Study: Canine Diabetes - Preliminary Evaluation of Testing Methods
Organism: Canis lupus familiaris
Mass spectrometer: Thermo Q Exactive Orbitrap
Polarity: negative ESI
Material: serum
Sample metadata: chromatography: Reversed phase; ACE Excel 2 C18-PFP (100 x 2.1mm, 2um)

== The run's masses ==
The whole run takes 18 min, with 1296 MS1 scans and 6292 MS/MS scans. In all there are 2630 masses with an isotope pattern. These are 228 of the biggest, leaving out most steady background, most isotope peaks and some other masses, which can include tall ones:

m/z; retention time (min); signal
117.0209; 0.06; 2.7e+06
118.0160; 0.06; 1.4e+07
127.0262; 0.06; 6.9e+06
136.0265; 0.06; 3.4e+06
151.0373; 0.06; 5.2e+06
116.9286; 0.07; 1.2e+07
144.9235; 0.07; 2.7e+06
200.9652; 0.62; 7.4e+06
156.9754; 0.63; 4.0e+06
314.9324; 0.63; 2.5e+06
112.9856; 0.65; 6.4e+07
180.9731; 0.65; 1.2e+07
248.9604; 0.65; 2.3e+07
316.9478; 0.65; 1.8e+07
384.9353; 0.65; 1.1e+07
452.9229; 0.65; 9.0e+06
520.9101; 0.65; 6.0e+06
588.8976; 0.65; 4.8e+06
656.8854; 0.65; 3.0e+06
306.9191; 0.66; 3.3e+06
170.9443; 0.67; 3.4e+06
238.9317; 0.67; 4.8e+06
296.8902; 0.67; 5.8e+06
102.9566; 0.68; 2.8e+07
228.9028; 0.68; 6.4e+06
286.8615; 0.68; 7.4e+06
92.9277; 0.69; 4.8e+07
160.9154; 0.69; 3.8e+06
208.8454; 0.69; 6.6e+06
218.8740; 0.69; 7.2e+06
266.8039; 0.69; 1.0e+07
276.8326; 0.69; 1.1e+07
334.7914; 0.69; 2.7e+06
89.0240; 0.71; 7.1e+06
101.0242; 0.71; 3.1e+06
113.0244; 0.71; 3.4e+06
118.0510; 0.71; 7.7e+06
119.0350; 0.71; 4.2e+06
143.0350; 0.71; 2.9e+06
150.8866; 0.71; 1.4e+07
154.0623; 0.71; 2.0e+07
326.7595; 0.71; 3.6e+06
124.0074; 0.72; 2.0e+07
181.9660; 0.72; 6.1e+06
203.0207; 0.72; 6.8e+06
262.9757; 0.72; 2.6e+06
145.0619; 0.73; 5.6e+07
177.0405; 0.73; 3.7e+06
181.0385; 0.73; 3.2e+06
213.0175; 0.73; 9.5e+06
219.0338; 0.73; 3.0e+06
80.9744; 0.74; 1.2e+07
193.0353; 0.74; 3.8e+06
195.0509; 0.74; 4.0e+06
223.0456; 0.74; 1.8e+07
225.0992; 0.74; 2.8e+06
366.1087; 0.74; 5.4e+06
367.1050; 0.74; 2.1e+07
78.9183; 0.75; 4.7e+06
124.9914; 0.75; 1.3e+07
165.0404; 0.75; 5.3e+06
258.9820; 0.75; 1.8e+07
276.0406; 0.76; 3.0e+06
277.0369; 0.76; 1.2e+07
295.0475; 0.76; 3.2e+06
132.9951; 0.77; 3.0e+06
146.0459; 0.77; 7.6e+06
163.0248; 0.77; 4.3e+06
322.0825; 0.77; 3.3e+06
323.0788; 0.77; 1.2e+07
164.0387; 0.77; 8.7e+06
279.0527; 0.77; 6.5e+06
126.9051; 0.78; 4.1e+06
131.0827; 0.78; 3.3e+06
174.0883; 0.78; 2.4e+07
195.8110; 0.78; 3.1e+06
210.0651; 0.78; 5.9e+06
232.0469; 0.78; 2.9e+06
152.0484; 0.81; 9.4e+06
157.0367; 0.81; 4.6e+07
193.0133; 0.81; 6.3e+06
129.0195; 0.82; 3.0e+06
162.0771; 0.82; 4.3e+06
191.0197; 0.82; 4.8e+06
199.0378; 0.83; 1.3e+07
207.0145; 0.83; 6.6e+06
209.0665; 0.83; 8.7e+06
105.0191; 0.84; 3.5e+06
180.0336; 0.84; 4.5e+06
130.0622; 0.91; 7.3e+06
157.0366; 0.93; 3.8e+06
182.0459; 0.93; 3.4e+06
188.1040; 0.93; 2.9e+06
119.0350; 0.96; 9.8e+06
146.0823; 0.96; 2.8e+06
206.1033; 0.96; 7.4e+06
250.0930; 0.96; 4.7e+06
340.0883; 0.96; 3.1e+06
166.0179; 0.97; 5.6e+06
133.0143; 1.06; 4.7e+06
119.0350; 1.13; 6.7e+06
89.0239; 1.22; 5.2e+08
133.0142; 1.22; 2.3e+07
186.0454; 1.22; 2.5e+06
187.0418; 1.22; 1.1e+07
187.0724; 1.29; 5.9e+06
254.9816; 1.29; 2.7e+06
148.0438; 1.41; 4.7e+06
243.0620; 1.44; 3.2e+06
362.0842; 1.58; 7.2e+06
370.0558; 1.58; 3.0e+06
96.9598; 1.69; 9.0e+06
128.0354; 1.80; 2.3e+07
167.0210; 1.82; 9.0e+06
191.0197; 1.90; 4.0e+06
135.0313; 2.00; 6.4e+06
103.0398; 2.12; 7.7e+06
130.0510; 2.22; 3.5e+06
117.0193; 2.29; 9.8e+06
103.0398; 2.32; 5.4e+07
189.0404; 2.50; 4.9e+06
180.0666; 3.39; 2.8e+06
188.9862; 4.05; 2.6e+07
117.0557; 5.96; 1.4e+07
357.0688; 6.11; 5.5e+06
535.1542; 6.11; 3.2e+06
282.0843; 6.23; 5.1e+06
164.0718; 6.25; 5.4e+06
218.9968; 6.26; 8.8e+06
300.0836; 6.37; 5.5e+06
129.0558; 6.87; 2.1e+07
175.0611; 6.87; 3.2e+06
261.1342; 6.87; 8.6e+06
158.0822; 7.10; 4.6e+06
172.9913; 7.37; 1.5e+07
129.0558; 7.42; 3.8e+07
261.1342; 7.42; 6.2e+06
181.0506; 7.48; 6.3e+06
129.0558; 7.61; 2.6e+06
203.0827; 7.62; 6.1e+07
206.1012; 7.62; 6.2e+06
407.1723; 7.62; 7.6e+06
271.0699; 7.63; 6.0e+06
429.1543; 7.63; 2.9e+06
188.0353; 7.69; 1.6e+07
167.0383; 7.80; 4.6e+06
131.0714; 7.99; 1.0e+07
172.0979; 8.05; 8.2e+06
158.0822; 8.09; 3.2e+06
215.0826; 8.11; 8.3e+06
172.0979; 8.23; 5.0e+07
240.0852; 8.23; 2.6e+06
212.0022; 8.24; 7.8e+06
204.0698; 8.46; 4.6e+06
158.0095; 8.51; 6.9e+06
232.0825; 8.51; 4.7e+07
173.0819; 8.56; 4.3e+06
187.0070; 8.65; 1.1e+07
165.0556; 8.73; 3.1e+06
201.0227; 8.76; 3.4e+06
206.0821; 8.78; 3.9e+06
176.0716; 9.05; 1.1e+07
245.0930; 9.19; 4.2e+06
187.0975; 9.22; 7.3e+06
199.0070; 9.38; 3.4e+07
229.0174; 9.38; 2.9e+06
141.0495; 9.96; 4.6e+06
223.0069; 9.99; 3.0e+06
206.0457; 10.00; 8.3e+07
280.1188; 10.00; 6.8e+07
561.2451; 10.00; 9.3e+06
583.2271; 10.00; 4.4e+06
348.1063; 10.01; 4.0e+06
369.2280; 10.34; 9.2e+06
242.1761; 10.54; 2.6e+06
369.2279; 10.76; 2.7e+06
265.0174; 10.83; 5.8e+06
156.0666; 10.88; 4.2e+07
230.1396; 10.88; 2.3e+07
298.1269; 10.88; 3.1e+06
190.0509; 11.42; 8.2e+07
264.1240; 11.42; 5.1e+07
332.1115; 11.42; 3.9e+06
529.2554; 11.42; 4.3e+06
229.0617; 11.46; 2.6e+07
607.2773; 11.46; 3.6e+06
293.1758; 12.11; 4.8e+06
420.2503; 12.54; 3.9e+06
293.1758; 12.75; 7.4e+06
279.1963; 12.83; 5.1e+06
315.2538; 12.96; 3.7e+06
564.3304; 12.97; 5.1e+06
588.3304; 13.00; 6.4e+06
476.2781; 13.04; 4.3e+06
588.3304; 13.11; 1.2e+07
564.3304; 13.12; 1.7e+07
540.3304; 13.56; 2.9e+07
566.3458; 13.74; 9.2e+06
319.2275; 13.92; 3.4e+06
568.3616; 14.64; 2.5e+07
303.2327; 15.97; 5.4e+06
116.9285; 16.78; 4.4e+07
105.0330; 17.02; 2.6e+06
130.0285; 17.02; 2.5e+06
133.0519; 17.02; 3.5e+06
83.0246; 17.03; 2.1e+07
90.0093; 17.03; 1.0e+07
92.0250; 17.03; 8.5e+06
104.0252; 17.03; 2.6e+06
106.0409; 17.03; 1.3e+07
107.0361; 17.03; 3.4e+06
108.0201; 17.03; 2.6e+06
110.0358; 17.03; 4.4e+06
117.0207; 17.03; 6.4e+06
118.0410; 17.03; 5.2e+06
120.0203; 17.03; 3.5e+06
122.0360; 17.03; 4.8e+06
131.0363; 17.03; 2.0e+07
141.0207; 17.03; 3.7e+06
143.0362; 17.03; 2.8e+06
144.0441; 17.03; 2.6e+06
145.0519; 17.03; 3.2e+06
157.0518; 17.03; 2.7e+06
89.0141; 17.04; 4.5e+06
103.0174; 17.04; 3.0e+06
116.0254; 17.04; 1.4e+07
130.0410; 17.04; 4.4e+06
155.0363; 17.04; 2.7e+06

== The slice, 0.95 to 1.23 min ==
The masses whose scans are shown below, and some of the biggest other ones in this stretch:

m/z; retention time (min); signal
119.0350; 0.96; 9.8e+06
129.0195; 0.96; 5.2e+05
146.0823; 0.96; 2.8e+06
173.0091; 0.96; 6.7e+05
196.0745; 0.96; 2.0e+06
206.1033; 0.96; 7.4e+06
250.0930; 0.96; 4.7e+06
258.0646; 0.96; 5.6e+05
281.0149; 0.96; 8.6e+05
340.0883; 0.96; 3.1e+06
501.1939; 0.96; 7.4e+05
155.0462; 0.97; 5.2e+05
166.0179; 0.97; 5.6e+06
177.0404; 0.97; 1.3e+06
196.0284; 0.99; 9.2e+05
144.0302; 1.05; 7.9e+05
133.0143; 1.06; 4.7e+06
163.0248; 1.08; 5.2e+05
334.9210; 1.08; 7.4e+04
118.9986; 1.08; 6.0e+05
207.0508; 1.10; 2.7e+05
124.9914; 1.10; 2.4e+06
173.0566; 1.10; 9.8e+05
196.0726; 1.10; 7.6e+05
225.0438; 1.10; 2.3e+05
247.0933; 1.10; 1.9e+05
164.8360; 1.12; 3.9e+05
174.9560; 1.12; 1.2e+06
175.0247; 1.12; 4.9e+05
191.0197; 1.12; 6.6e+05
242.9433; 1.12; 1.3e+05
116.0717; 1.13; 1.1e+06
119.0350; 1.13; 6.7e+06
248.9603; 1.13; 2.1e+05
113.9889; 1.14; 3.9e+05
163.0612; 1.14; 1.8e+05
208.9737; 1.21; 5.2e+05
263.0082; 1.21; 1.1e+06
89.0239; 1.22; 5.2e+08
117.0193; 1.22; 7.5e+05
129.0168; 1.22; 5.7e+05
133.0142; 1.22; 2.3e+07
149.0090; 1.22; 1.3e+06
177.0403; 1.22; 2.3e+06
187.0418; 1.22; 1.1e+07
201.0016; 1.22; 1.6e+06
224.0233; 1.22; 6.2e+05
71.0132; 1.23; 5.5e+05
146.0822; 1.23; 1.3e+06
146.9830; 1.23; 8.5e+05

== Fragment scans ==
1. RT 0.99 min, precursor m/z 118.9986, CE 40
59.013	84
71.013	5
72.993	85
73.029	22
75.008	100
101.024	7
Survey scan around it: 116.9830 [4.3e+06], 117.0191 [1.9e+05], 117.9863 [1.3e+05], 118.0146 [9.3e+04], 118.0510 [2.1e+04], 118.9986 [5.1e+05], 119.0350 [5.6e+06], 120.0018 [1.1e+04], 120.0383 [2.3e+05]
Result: Composition C3H3O5-; not identified further. (p = 1.00).
Assigned peaks:
- 72.993: C2HO3- loss of CH2O2
- 75.008: C2H3O3- loss of CO2

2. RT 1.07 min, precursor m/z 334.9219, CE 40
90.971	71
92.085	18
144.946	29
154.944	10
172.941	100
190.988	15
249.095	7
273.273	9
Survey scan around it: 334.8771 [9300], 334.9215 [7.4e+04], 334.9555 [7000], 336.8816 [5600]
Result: Likely inorganic or metal-containing ion. (p = 0.80)

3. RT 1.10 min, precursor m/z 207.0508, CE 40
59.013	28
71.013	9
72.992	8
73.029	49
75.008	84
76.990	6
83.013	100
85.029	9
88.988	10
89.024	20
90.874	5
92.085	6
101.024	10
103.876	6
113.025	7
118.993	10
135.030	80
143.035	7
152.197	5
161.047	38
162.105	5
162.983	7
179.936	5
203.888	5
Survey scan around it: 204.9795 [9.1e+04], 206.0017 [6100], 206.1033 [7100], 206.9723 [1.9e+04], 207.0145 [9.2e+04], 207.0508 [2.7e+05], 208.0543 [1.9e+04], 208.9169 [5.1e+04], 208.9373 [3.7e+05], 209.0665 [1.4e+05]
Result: Composition C7H11O7-; not identified further. (p = 1.00).
Assigned peaks:
- 59.013: C2H3O2- loss of C5H8O5
- 71.013: C3H3O2- loss of C4H8O5
- 72.992: C2HO3- loss of C5H10O4
- 73.029: C3H5O2- loss of C4H6O5
- 75.008: C2H3O3- loss of C5H8O4
- 83.013: C4H3O2- loss of C3H8O5
- 85.029: C4H5O2- loss of C3H6O5
- 88.988: C2HO4- loss of C5H10O3
- 89.024: C3H5O3- loss of C4H6O4
- 101.024: C4H5O3- loss of C3H6O4
- 113.025: C5H5O3- loss of C2H6O4
- 135.030: C4H7O5- loss of C3H4O2
- 143.035: C6H7O4- loss of CH2O2 + H2O

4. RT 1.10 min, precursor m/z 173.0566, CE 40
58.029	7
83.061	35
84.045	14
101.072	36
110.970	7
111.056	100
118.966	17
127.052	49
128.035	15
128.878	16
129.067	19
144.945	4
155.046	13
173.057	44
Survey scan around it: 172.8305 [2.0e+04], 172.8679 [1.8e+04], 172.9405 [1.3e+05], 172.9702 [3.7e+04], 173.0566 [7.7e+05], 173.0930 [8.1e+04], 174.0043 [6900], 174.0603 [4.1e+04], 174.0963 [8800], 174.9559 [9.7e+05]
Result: Composition C6H9N2O4-; not identified further. (p = 1.00). Class: Carboxylic acids and derivatives.
Assigned peaks:
- 58.029: C2H4NO- loss of C4H5NO3
- 83.061: C4H7N2- loss of C2H2O4
- 84.045: C4H6NO- loss of C2H3NO3
- 101.072: C4H9N2O- loss of C2O3
- 111.056: C5H7N2O- loss of CH2O3
- 127.052: C5H7N2O2- loss of CH2O2
- 128.035: C5H6NO3- loss of CH3NO
- 129.067: C5H9N2O2- loss of CO2
- 155.046: C6H7N2O3- loss of H2O
- 173.057: C6H9N2O4- precursor

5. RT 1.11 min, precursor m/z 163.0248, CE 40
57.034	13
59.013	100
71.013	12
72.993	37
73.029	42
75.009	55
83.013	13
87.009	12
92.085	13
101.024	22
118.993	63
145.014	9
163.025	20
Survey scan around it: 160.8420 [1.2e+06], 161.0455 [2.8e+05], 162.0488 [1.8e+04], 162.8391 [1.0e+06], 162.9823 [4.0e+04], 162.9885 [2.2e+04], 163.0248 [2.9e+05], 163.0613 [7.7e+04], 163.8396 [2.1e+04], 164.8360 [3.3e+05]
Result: Composition C5H7O6-; not identified further. (p = 0.99).
Assigned peaks:
- 57.034: C3H5O- loss of C2H2O5
- 59.013: C2H3O2- loss of C3H4O4
- 71.013: C3H3O2- loss of C2H4O4
- 72.993: C2HO3- loss of C3H6O3
- 73.029: C3H5O2- loss of C2H2O4
- 75.009: C2H3O3- loss of C3H4O3
- 83.013: C4H3O2- loss of CH4O4
- 87.009: C3H3O3- loss of C2H4O3
- 101.024: C4H5O3- loss of CH2O3
- 145.014: C5H5O5- loss of H2O
- 163.025: C5H7O6- precursor

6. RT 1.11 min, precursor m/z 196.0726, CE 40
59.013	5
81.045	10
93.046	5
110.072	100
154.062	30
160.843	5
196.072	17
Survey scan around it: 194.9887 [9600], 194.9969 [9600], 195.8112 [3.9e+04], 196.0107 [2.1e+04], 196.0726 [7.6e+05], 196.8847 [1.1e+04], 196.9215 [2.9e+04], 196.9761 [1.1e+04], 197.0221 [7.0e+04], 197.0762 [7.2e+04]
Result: Neutral formula C8H11N3O3 ([M-H]-); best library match N-Acetylhistidine, SMILES CC(=O)NC(Cc1cnc[nH]1)C(=O)O. No standard was run, so an isomer is possible.
Assigned peaks:
- 59.013: C2H3O2- acetate or sugar cross-ring ion
- 81.045: C4H5N2- (*Cc1cnc[nH]1)
- 93.046: C5H5N2- loss of C3H5NO3
- 110.072: C5H8N3- loss of C3H2O3
- 154.062: C6H8N3O2- loss of C2H2O
- 196.072: C8H10N3O3- precursor

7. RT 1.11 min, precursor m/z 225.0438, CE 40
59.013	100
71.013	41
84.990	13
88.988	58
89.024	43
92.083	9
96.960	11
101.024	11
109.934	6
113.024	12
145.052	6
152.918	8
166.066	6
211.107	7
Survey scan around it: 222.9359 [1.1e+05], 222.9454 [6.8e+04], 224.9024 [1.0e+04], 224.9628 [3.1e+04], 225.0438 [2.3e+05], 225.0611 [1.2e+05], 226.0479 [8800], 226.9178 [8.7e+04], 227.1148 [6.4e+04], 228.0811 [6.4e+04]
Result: Ion C7H13O6S-, likely [M-H]- of C7H14O6S; structure open. (p = 0.70). Class: Organooxygen compounds.
Assigned peaks:
- 59.013: C2H3O2- loss of C5H10O4S
- 71.013: C3H3O2- loss of C4H10O4S
- 88.988: C2HO4- loss of C5H12O2S
- 89.024: C3H5O3- loss of C4H8O3S
- 96.960: HO4S- loss of C7H12O2
- 101.024: C4H5O3- loss of C3H8O3S
- 113.024: C5H5O3-
Candidates for C7H14O6S [M-H]-, with the chance of each:
- 2-(hydroxymethyl)-6-(sulfanylmethoxy)oxane-3,4,5-triol, OCC1OC(OCS)C(O)C(O)C1O (0.36)
- 2-(hydroxymethyl)-6-methylsulfanyloxyoxane-3,4,5-triol, CSOC1OC(CO)C(O)C(O)C1O (0.20)
- 6-(hydroxymethyl)-2-(sulfanylmethyl)oxane-2,3,4,5-tetrol, OCC1OC(O)(CS)C(O)C(O)C1O (0.03)
- none of these (0.41)

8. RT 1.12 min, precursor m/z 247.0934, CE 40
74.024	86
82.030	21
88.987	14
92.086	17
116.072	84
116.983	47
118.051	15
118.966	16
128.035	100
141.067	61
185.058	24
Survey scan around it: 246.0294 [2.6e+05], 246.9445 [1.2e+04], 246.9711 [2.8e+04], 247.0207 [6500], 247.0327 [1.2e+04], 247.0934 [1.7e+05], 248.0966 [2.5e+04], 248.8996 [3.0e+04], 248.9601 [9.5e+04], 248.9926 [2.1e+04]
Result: Ion C9H15N2O6-, likely [M-H]- of C9H16N2O6; structure open. (p = 0.94). Class: Carboxylic acids and derivatives.
Assigned peaks:
- 74.024: C2H4NO2- loss of C7H11NO4
- 82.030: C4H4NO- loss of C5H11NO5
- 88.987: C2HO4- loss of C7H14N2O2
- 116.072: C5H10NO2- loss of C4H5NO4
- 116.983: C3HO5- loss of C6H14N2O
- 118.051: C4H8NO3- loss of C5H7NO3
- 128.035: C5H6NO3- loss of C4H9NO3
- 141.067: C6H9N2O2- loss of C3H6O4
Candidates for C9H16N2O6 [M-H]-, with the chance of each:
- gamma-glutamylthreonine, CC(O)C(NC(=O)CCC(N)C(=O)O)C(=O)O (0.23)
- Glu-Thr, CC(O)C(NC(=O)C(N)CCC(=O)O)C(=O)O (0.18)
- none of these (0.59)

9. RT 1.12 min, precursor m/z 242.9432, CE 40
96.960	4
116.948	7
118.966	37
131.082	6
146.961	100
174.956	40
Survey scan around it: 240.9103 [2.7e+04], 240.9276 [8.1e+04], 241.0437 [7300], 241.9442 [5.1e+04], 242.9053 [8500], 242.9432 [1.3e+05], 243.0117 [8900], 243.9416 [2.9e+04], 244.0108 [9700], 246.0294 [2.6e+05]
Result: Likely inorganic or metal-containing ion. (p = 0.80)

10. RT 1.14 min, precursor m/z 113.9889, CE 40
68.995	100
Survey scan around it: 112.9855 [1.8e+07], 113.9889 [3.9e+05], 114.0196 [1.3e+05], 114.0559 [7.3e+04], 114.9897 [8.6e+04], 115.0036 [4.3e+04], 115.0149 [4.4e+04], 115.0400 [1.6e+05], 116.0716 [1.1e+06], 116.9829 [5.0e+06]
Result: Likely Trifluoroacetic acid, O=C(O)C(F)(F)F (C2HF3O2, [M-H]-). (p = 0.77) Class: Carboxylic acids and derivatives. The selected precursor is its M+1 isotope peak.

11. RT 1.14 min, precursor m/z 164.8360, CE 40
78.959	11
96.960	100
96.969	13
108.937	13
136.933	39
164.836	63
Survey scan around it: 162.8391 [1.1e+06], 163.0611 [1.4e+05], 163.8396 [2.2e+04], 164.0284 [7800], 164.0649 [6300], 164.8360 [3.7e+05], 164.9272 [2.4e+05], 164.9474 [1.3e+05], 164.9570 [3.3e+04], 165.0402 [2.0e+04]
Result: Likely inorganic or metal-containing ion. (p = 0.80) The spectrum may be mixed.

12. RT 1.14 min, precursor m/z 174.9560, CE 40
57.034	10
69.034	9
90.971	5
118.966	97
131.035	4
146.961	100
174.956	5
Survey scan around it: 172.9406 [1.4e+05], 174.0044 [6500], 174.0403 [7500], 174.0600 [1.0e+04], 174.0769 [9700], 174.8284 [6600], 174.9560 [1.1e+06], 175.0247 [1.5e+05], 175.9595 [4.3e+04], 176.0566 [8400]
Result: Reads as calcium adduct ion (CaC3H3O6-). (p = 0.89)

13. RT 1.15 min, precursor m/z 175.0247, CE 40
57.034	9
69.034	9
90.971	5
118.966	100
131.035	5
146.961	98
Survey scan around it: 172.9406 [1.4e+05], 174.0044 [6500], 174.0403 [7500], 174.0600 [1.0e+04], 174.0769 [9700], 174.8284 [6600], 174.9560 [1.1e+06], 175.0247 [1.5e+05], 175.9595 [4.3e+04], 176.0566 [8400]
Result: Composition C6H7O6-; not identified further. Some main peaks are unassigned, so the spectrum may be mixed. The spectrum may be mixed.

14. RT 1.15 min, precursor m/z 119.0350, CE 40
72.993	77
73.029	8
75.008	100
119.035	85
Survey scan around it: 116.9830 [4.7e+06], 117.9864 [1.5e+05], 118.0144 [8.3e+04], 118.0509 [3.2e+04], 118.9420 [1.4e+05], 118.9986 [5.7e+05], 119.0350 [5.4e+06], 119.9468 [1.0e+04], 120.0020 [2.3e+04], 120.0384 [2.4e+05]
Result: Composition C4H7O4-; not identified further. (p = 1.00). Class: Organooxygen compounds.
Assigned peaks:
- 72.993: C2HO3- loss of C2H6O
- 73.029: C3H5O2- loss of CH2O2
- 75.008: C2H3O3- loss of C2H4O
- 119.035: C4H7O4- precursor

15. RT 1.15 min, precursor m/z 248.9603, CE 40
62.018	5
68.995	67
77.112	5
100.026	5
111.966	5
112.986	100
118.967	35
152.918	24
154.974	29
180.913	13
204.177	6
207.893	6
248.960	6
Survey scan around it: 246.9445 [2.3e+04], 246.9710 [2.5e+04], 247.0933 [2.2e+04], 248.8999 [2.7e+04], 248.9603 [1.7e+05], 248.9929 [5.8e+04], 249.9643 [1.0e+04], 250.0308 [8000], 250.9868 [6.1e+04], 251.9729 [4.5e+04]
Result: Likely inorganic or metal-containing ion. (p = 0.80)

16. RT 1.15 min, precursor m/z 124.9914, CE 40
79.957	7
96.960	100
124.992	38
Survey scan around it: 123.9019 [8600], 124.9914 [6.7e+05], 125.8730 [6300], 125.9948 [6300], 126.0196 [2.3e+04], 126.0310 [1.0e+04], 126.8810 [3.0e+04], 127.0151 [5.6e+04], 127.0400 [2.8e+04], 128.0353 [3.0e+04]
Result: Best structure, with high confidence: Ethyl sulfate, CCOS(=O)(=O)O (C2H6O4S, [M-H]-). (p = 0.96). Class: Organic sulfuric acids and derivatives.
Assigned peaks:
- 96.960: HO4S- hydrogen sulfate
- 124.992: C2H5O4S- precursor
Candidates for C2H6O4S [M-H]-, with the chance of each:
- Ethyl sulfate, CCOS(=O)(=O)O (0.96)
- none of these (0.04)

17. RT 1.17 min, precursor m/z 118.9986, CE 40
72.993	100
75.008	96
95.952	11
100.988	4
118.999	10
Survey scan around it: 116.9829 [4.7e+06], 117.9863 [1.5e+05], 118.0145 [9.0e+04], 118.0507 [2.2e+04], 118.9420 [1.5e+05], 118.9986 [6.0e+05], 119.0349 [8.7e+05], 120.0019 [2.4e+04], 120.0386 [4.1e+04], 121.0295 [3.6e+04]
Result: Composition C3H3O5-; not identified further. (p = 1.00).
Assigned peaks:
- 72.993: C2HO3- loss of CH2O2
- 75.008: C2H3O3- loss of CO2
- 100.988: C3HO4- loss of H2O
- 118.999: C3H3O5- precursor

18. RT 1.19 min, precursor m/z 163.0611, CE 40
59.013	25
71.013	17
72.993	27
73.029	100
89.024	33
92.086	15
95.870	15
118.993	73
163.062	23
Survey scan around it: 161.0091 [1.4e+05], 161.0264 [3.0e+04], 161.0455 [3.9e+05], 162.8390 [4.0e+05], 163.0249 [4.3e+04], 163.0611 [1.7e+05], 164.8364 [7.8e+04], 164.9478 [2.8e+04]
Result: Composition C6H11O5-; not identified further. (p = 0.98).
Assigned peaks:
- 59.013: C2H3O2- loss of C4H8O3
- 71.013: C3H3O2- loss of C3H8O3
- 72.993: C2HO3- loss of C4H10O2
- 73.029: C3H5O2- loss of C3H6O3
- 89.024: C3H5O3- loss of C3H6O2
- 163.062: C6H11O5- precursor

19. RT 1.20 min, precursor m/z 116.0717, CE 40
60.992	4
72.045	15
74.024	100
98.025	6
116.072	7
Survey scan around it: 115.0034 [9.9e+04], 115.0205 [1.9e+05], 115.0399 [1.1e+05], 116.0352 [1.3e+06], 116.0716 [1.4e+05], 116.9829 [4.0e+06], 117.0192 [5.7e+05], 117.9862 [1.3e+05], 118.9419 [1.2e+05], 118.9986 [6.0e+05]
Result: Ion C5H10NO2-, likely [M-H]- of C5H11NO2; structure open. (p = 0.91). Class: Carboxylic acids and derivatives.
Assigned peaks:
- 72.045: C3H6NO- loss of C2H4O
- 74.024: C2H4NO2- loss of C3H6
- 116.072: C5H10NO2- precursor
Candidates for C5H11NO2 [M-H]-, with the chance of each:
- VALINE, CC(C)C(N)C(=O)O (0.17)
- none of these (0.83)

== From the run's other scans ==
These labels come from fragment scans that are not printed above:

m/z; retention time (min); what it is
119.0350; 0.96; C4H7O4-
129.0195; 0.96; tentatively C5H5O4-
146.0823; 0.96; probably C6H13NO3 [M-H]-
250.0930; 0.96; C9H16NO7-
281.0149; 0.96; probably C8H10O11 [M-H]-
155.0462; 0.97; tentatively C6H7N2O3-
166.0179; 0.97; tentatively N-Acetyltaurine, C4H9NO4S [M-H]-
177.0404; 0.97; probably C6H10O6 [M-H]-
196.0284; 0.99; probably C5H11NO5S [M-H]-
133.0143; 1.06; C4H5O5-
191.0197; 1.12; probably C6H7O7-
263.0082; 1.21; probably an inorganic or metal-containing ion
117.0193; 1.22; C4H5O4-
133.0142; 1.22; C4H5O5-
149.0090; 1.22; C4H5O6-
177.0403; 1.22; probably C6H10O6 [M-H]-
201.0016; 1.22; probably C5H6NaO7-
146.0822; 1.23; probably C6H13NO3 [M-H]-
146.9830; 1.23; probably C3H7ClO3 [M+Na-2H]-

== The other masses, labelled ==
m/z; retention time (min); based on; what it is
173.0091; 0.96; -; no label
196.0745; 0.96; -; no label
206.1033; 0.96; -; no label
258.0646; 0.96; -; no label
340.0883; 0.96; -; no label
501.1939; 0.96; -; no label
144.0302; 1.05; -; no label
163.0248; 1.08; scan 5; C5H7O6-
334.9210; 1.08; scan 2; probably an inorganic or metal-containing ion
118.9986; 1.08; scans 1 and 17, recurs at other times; C3H3O5- (perhaps background, or a peak's tail)
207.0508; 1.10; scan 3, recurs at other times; C7H11O7- (perhaps background, or a peak's tail)
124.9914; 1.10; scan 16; Ethyl sulfate, C2H6O4S [M-H]-
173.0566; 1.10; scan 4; C6H9N2O4-
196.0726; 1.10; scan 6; putatively N-Acetylhistidine, C8H11N3O3 [M-H]-
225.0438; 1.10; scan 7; probably C7H14O6S [M-H]-
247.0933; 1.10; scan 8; probably C9H16N2O6 [M-H]-
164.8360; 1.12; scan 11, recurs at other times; probably an inorganic or metal-containing ion (perhaps background, or a peak's tail)
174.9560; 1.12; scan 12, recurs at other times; probably a calcium adduct ion (perhaps background, or a peak's tail)
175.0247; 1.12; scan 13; probably C6H7O6- (the spectrum may be mixed)
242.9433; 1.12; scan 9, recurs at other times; probably an inorganic or metal-containing ion (perhaps background, or a peak's tail)
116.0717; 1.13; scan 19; probably C5H11NO2 [M-H]-
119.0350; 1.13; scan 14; C4H7O4-
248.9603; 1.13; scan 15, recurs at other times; probably an inorganic or metal-containing ion (perhaps background, or a peak's tail)
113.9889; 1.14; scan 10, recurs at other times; perhaps an isotope peak of C2F3O2- (perhaps background, or a peak's tail)
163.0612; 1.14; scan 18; C6H11O5-
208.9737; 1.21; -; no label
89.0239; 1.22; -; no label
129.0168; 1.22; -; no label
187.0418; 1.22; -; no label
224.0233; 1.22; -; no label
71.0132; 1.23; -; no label